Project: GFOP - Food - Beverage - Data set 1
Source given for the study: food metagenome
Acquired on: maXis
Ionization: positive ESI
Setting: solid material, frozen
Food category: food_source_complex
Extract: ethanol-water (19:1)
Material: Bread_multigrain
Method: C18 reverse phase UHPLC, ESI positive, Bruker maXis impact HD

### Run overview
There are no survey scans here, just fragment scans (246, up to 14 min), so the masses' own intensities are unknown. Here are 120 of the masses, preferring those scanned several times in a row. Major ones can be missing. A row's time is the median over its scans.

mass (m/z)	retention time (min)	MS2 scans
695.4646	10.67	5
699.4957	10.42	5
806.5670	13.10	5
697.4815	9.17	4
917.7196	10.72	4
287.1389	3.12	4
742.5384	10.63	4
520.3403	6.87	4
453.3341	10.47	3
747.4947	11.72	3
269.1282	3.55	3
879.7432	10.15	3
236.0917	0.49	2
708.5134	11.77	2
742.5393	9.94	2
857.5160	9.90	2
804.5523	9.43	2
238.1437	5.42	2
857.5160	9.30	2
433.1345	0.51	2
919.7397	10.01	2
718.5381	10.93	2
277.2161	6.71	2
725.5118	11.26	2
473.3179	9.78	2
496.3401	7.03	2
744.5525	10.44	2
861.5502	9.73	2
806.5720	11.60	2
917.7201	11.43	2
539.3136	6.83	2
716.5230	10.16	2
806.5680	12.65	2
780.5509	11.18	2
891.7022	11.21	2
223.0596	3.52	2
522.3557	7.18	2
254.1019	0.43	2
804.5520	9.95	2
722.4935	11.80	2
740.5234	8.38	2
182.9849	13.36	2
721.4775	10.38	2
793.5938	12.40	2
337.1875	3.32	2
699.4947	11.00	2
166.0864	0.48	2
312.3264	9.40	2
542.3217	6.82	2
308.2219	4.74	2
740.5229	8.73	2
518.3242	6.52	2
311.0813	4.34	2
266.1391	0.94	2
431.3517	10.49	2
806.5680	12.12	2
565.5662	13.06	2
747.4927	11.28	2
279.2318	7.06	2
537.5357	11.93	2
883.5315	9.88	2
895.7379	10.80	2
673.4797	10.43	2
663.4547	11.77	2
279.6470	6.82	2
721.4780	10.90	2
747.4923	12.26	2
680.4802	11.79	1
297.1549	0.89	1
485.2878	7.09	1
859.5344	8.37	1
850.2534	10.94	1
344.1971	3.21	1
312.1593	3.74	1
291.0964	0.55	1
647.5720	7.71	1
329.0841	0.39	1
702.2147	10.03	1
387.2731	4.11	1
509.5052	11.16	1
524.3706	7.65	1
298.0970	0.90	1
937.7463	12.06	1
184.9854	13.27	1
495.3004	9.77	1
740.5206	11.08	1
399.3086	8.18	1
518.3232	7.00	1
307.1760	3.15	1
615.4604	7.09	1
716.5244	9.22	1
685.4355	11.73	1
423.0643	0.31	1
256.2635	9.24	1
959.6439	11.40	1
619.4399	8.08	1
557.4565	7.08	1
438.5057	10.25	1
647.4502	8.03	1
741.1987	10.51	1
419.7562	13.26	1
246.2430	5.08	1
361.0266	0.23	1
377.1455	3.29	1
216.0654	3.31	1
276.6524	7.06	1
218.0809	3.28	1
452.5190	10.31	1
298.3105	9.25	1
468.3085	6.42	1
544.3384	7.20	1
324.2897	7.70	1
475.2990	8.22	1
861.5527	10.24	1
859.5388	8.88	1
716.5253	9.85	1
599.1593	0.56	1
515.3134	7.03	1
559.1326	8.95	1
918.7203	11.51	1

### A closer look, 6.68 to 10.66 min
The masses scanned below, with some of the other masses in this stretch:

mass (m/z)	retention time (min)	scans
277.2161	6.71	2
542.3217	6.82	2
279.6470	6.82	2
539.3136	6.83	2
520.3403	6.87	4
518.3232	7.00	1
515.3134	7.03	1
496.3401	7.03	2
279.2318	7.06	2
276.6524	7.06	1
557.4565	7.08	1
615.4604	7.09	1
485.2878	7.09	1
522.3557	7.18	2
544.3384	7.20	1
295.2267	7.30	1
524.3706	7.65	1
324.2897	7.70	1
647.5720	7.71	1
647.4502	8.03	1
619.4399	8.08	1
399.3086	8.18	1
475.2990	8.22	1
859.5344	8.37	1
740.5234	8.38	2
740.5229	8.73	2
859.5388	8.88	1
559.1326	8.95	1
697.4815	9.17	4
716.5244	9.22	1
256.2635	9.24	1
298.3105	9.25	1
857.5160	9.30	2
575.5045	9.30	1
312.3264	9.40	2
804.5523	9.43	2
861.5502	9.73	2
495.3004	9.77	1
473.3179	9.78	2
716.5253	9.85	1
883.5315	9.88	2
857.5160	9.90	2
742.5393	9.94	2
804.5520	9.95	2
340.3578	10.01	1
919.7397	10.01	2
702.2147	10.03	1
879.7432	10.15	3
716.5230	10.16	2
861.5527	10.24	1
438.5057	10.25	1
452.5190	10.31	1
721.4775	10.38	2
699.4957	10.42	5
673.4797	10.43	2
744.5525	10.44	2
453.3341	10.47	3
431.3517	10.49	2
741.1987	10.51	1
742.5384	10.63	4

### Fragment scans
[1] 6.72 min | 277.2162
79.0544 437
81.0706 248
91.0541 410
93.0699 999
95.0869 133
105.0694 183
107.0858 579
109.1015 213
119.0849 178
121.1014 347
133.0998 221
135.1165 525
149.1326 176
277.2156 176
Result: Ion formula C18H29O2+; adduct and structure open.
Peak assignments:
- 79.0544: C6H7+
- 81.0706: C6H9+
- 91.0541: C7H7+
- 93.0699: C7H9+
- 105.0694: C8H9+
- 107.0858: C8H11+
- 109.1015: C8H13+
- 119.0849: C9H11+
- 121.1014: C9H13+
- 135.1165: C10H15+
- 149.1326: C11H17+
- 277.2156: C18H29O2+ precursor

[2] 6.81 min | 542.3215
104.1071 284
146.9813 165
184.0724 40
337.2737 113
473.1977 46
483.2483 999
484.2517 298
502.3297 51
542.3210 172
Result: C26H50NNaO7P+; most likely C26H50NO7P as [M+Na]+. No structure assigned. Class: Glycerophospholipids.
Peak assignments:
- 104.1071: C5H14NO+
- 146.9813: C2H5NaO4P+
- 337.2737: C21H37O3+
- 483.2483: C23H41NaO7P+
- 502.3297: C26H49NO6P+

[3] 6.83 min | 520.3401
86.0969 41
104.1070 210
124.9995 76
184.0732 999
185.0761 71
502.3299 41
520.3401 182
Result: Elutes with scan 2, and the two masses fit one molecule, C26H50NO7P, as [M+Na]+ there and [M+H]+ here. Lipid: LPC 18:2 (C26H50NO7P, [M+H]+).
Peak assignments:
- 86.0969: C5H12N+
- 104.1070: C5H14NO+
- 124.9995: C2H6O4P+
- 184.0732: C5H15NO4P+
- 502.3299: C26H49NO6P+
- 520.3401: C26H51NO7P+ precursor

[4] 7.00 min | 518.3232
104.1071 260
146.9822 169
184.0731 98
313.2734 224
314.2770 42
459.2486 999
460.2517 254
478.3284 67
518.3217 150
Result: Level 3: C24H50NO7P | [M+Na]+ | LPC 16:0 or isomer. Class: lysophosphatidylcholine.
Peak assignments:
- 104.1071: C5H14NO+
- 146.9822: C2H5NaO4P+
- 313.2734: C19H37O3+
- 459.2486: C21H41NaO7P+

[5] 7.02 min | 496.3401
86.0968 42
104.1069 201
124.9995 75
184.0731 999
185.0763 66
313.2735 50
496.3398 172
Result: Appears at about the same time as scan 4, and the two masses fit one molecule, C24H50NO7P, as [M+Na]+ there and [M+H]+ here. lysophosphatidylcholine; LPC 16:0; C24H50NO7P; [M+H]+.
Peak assignments:
- 86.0968: C5H12N+
- 104.1069: C5H14NO+
- 124.9995: C2H6O4P+
- 184.0731: C5H15NO4P+
- 313.2735: C19H37O3+
- 496.3398: C24H51NO7P+ precursor

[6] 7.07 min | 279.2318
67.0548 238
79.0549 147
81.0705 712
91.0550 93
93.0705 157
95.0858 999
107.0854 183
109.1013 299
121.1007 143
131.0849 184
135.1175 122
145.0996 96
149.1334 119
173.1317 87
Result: Ion formula C18H31O2+; adduct and structure open. Class: Fatty Acyls.
Peak assignments:
- 67.0548: C5H7+
- 79.0549: C6H7+
- 81.0705: C6H9+
- 91.0550: C7H7+
- 93.0705: C7H9+
- 95.0858: C7H11+
- 107.0854: C8H11+
- 109.1013: C8H13+
- 121.1007: C9H13+
- 131.0849: C10H11+
- 135.1175: C10H15+
- 149.1334: C11H17+

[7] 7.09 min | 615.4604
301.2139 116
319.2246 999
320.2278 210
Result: Ion formula C36H64NaO6+; adduct and structure open. Class: Fatty Acyls.
Peak assignments:
- 301.2139: C18H30NaO2+
- 319.2246: C18H32NaO3+

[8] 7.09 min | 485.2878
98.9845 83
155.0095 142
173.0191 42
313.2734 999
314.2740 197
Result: LPG 16:0, C22H45O9P, [M+H]+ (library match).
Peak assignments:
- 155.0095: C3H8O5P+
- 313.2734: C19H37O3+

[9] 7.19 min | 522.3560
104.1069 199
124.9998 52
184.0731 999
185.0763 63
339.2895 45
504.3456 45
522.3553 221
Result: LPC 18:1, C26H52NO7P, [M+H]+; lysophosphatidylcholine by its class-specific fragments. Double-bond position and branching are not determined.
Peak assignments:
- 104.1069: C5H14NO+
- 124.9998: C2H6O4P+
- 184.0731: C5H15NO4P+
- 339.2895: C21H39O3+
- 504.3456: C26H51NO6P+
- 522.3553: C26H53NO7P+ precursor

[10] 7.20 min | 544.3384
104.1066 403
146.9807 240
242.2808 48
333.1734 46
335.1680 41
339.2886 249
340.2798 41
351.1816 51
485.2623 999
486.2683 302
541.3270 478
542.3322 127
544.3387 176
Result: Elutes with scan 9, and the two masses fit one molecule, C26H52NO7P, as [M+H]+ there and [M+Na]+ here. That would make the ion C26H52NNaO7P+.
Peak assignments:
- 104.1066: C5H14NO+
- 146.9807: C2H5NaO4P+
- 339.2886: C21H39O3+
- 485.2623: C23H43NaO7P+

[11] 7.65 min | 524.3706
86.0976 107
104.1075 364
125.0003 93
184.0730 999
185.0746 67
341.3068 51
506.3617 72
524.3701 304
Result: Fragments are those of a lysophosphatidylcholine. Mass fits LPC 18:0, C26H54NO7P, as [M+H]+.
Peak assignments:
- 104.1075: C5H14NO+
- 125.0003: C2H6O4P+
- 184.0730: C5H15NO4P+
- 506.3617: C26H53NO6P+
- 524.3701: C26H55NO7P+ precursor

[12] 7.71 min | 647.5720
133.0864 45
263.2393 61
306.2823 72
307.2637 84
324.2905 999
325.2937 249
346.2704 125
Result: Ion formula probably C40H75N2O4+.
Peak assignments:
- 307.2637: C20H35O2+
- 324.2905: C20H38NO2+

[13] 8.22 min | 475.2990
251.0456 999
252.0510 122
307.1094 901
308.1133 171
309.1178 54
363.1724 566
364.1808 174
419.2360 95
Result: C28H44O4P+; most likely C28H43O4P as [M+H]+. No structure assigned. Class: Organic phosphoric acids and derivatives.
Peak assignments:
- 251.0456: C12H12O4P+
- 307.1094: C16H20O4P+
- 363.1724: C20H28O4P+
- 364.1808: C20H29O4P+•
- 419.2360: C24H36O4P+

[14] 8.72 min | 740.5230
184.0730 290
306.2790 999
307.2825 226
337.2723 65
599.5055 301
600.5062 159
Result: Ion formula C41H75NO8P+; adduct and structure open. Class: Glycerophospholipids.
Peak assignments:
- 184.0730: C5H15NO4P+
- 306.2790: C20H36NO+
- 337.2723: C21H37O3+
- 599.5055: C39H67O4+

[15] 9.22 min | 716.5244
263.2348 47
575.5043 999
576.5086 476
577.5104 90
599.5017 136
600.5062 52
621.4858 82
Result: Lipid: PE 34:2 (C39H74NO8P, [M+H]+).
Peak assignments:
- 575.5043: C37H67O4+
- 621.4858: C34H70O7P+

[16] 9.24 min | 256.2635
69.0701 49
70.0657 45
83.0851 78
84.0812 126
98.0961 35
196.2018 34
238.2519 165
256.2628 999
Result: C16H34NO+; most likely C16H33NO as [M+H]+. No structure assigned.
Peak assignments:
- 69.0701: C5H9+
- 70.0657: C4H8N+
- 83.0851: C6H11+
- 84.0812: C5H10N+
- 98.0961: C6H12N+
- 238.2519: C16H32N+
- 256.2628: C16H34NO+ precursor

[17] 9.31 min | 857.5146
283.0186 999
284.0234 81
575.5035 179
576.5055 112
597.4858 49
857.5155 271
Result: C43H79NaO13P+; most likely C43H79O13P as [M+Na]+. No structure assigned. Class: Glycerophospholipids.
Peak assignments:
- 283.0186: C6H13NaO9P+
- 575.5035: C37H67O4+
- 857.5155: C43H79NaO13P+ precursor

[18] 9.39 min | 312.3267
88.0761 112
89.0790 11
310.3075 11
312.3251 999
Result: Ion formula C20H42NO+; adduct and structure open.
Peak assignments:
- 88.0761: C4H10NO+
- 312.3251: C20H42NO+ precursor

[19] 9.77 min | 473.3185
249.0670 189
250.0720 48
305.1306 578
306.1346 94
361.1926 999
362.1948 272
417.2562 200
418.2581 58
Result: C29H46O3P+; most likely C29H45O3P as [M+H]+. No structure assigned. Class: Benzene and substituted derivatives.
Structure candidates for C29H45O3P [M+H]+, most likely first:
- CC(C)(C)c1ccc(OP(C)(=O)Oc2ccc(C(C)(C)C)cc2C(C)(C)C)c(C(C)(C)C)c1 25%
- bis(2,4-ditert-butylphenyl) methyl phosphite, COP(Oc1ccc(C(C)(C)C)cc1C(C)(C)C)Oc1ccc(C(C)(C)C)cc1C(C)(C)C 14%
- Cc1cc(C(C)(C)C)c(OP(O)Oc2ccc(C(C)(C)C)cc2C(C)(C)C)c(C(C)(C)C)c1 11%
- other 50%
Peak assignments:
- 249.0670: C13H14O3P+
- 305.1306: C17H22O3P+
- 361.1926: C21H30O3P+
- 417.2562: C25H38O3P+

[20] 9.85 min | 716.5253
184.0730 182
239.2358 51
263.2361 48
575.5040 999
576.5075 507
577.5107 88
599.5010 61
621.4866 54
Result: Ion formula C39H75NO8P+; adduct and structure open.
Peak assignments:
- 184.0730: C5H15NO4P+
- 263.2361: C18H31O+
- 575.5040: C37H67O4+
- 621.4866: C34H70O7P+

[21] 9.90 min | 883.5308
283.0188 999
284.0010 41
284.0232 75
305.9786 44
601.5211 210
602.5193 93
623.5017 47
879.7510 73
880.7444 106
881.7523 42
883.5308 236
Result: C45H81NaO13P+; most likely C45H81O13P as [M+Na]+. No structure assigned. Class: Glycerophospholipids.
Peak assignments:
- 283.0188: C6H13NaO9P+
- 601.5211: C39H69O4+
- 883.5308: C45H81NaO13P+ precursor

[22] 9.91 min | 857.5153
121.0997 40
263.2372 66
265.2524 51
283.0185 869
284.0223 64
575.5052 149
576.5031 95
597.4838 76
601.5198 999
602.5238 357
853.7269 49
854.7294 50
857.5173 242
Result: C43H79NaO13P+; most likely C43H79O13P as [M+Na]+. No structure assigned. Class: Glycerophospholipids.
Peak assignments:
- 263.2372: C18H31O+
- 265.2524: C18H33O+
- 283.0185: C6H13NaO9P+
- 575.5052: C37H67O4+
- 601.5198: C39H69O4+
- 857.5173: C43H79NaO13P+ precursor

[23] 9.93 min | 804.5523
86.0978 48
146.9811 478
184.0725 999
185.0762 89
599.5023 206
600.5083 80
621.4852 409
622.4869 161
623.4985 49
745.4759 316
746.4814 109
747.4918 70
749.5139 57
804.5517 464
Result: Ion formula C44H80NNaO8P+; adduct and structure open. Class: Glycerophospholipids.
Peak assignments:
- 146.9811: C2H5NaO4P+
- 745.4759: C41H71NaO8P+
- 747.4918: C41H73NaO8P+
- 749.5139: C43H74O8P+
- 804.5517: C44H80NNaO8P+ precursor

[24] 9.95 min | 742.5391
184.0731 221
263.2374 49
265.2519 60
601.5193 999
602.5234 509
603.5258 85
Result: Ion formula C41H77NO8P+; adduct and structure open. Class: Glycerophospholipids.
Peak assignments:
- 184.0731: C5H15NO4P+
- 263.2374: C18H31O+
- 265.2519: C18H33O+
- 601.5193: C39H69O4+

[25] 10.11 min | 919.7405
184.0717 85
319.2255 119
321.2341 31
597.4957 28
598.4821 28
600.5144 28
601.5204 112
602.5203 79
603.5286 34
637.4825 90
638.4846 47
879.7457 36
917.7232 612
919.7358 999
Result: Ion formula probably C57H100NaO7+.

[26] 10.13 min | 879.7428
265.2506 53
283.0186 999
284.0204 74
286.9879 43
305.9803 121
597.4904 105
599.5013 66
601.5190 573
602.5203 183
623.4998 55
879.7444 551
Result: Ion formula probably C57H99O6+. Much of the strong signal is not assigned to this ion.

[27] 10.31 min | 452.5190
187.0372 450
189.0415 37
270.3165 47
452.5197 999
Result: Ion formula probably C31H66N+.

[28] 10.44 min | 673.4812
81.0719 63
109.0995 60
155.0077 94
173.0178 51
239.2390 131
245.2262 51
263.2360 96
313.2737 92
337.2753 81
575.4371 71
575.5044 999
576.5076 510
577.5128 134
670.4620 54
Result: Probably PA 34:2, C37H69O8P, as [M+H]+. This ion alone may not settle the call.
Peak assignments:
- 245.2262: C18H29+
- 263.2360: C18H31O+
- 313.2737: C19H37O3+
- 575.5044: C37H67O4+

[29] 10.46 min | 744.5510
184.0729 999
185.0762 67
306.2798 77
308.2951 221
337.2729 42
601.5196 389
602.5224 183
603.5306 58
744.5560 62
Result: Ion formula C41H79NO8P+; adduct and structure open. Class: Glycerophospholipids.
Peak assignments:
- 184.0729: C5H15NO4P+
- 306.2798: C20H36NO+
- 308.2951: C20H38NO+
- 337.2729: C21H37O3+
- 601.5196: C39H69O4+
- 744.5560: C41H79NO8P+ precursor

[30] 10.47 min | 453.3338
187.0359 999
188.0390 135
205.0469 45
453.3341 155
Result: Ion formula probably C28H46NaO3+.
Structure candidates for C28H46O3 [M+Na]+, most likely first:
- Cc1c(O)cc2c(c1C=O)OC(C)(CCCC(C)CCCC(C)CCCC(C)C)CC2 11%
- Cc1cc(O)c(C=O)c2c1OC(C)(CCCC(C)CCCC(C)CCCC(C)C)CC2 10%
- CC(=O)c1c(O)ccc2c1OC(C)(CCCC(C)CCCC(C)CCCC(C)C)CC2 6%
- CC(=O)c1cc2c(cc1O)OC(C)(CCCC(C)CCCC(C)CCCC(C)C)CC2 4%
- other 69%
Peak assignments:
- 187.0359: C9H8NaO3+
- 453.3341: C28H46NaO3+ precursor

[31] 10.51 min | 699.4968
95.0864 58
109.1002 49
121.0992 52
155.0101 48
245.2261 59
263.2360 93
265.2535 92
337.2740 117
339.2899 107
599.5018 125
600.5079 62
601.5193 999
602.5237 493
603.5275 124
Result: [M+H]+ of PA 36:3, C39H71O8P.
Peak assignments:
- 95.0864: C7H11+
- 109.1002: C8H13+
- 155.0101: C3H8O5P+
- 245.2261: C18H29+
- 263.2360: C18H31O+
- 265.2535: C18H33O+
- 337.2740: C21H37O3+
- 339.2899: C21H39O3+
- 599.5018: C39H67O4+
- 601.5193: C39H69O4+

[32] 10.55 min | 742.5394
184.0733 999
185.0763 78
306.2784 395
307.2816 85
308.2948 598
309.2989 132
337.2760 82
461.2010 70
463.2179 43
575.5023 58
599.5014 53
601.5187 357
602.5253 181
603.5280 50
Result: Ion formula C41H77NO8P+; adduct and structure open.
Peak assignments:
- 184.0733: C5H15NO4P+
- 306.2784: C20H36NO+
- 308.2948: C20H38NO+
- 575.5023: C37H67O4+
- 599.5014: C39H67O4+
- 601.5187: C39H69O4+
- 602.5253: C35H73NO4P+

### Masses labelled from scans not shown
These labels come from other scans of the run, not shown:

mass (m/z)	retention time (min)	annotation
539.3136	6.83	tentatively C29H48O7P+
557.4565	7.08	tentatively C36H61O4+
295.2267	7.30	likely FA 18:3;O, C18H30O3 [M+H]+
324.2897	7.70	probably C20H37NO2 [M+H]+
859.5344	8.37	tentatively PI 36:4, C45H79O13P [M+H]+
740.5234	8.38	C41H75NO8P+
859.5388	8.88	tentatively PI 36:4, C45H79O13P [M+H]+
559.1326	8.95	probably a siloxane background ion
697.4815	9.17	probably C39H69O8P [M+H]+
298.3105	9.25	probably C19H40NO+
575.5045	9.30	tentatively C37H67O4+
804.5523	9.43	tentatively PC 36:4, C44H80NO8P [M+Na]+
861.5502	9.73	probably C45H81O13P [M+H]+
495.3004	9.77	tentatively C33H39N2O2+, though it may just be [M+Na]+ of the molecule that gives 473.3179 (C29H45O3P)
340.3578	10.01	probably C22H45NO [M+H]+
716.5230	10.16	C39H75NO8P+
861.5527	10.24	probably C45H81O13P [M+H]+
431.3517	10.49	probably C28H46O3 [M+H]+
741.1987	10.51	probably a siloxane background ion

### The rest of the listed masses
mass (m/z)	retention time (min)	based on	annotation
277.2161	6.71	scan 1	C18H29O2+
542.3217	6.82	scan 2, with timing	probably [M+Na]+ of the molecule that gives 520.3403 (LPC 18:2)
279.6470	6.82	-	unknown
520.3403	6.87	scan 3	LPC 18:2, C26H50NO7P [M+H]+
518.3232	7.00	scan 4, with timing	probably [M+Na]+ of the molecule that gives 496.3401 (LPC 16:0)
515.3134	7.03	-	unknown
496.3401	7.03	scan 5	LPC 16:0, C24H50NO7P [M+H]+
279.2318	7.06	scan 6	C18H31O2+
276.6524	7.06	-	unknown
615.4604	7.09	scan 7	C36H64NaO6+
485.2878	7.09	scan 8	putatively LPG 16:0, C22H45O9P [M+H]+
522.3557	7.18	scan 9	LPC 18:1, C26H52NO7P [M+H]+
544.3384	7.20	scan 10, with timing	probably [M+Na]+ of the molecule that gives 522.3557 (LPC 18:1)
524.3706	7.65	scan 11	LPC 18:0, C26H54NO7P [M+H]+
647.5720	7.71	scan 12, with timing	probably [2M+H]+ of the molecule that gives 324.2897 (C20H37NO2)
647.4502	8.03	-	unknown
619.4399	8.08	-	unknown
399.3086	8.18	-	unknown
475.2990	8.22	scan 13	probably C28H43O4P [M+H]+
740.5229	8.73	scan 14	C41H75NO8P+
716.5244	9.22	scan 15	PE 34:2, C39H74NO8P [M+H]+
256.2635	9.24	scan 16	probably C16H33NO [M+H]+
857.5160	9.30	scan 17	probably C43H79O13P [M+Na]+
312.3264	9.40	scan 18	C20H42NO+
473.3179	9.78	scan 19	probably C29H45O3P [M+H]+
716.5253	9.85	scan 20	C39H75NO8P+
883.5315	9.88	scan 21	probably C45H81O13P [M+Na]+
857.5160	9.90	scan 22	probably C43H79O13P [M+Na]+
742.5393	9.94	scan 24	C41H77NO8P+
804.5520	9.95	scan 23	C44H80NNaO8P+
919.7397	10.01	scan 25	tentatively C57H100NaO7+
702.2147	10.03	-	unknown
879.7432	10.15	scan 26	tentatively C57H99O6+ (the spectrum may be mixed)
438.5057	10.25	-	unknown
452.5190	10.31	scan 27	tentatively C31H66N+
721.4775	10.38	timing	probably [M+Na]+ of the molecule that gives 699.4957 (PA 36:3)
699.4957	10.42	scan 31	PA 36:3, C39H71O8P [M+H]+
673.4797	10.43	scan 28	likely PA 34:2, C37H69O8P [M+H]+
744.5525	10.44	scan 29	C41H79NO8P+
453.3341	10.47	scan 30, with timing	probably [M+Na]+ of the molecule that gives 431.3517 (C28H46O3)
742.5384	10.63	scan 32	C41H77NO8P+

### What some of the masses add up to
- At 6.87 min, 2 masses probably come from one molecule, LPC 18:2 (C26H50NO7P): 520.3403 [M+H]+ and 542.3217 [M+Na]+.
- At 7.03 min, 2 masses probably come from one molecule, LPC 16:0 (C24H50NO7P): 496.3401 [M+H]+ and 518.3232 [M+Na]+.
- At 7.18 min, 2 masses probably come from one molecule, LPC 18:1 (C26H52NO7P): 522.3557 [M+H]+ and 544.3384 [M+Na]+.
- At 7.70 min, 2 masses probably come from one molecule, C20H37NO2: 324.2897 [M+H]+ and 647.5720 [2M+H]+.
- At 10.42 min, 2 masses probably come from one molecule, PA 36:3 (C39H71O8P): 699.4957 [M+H]+ and 721.4775 [M+Na]+.
- At 10.49 min, 2 masses probably come from one molecule, C28H46O3: 431.3517 [M+H]+ and 453.3341 [M+Na]+.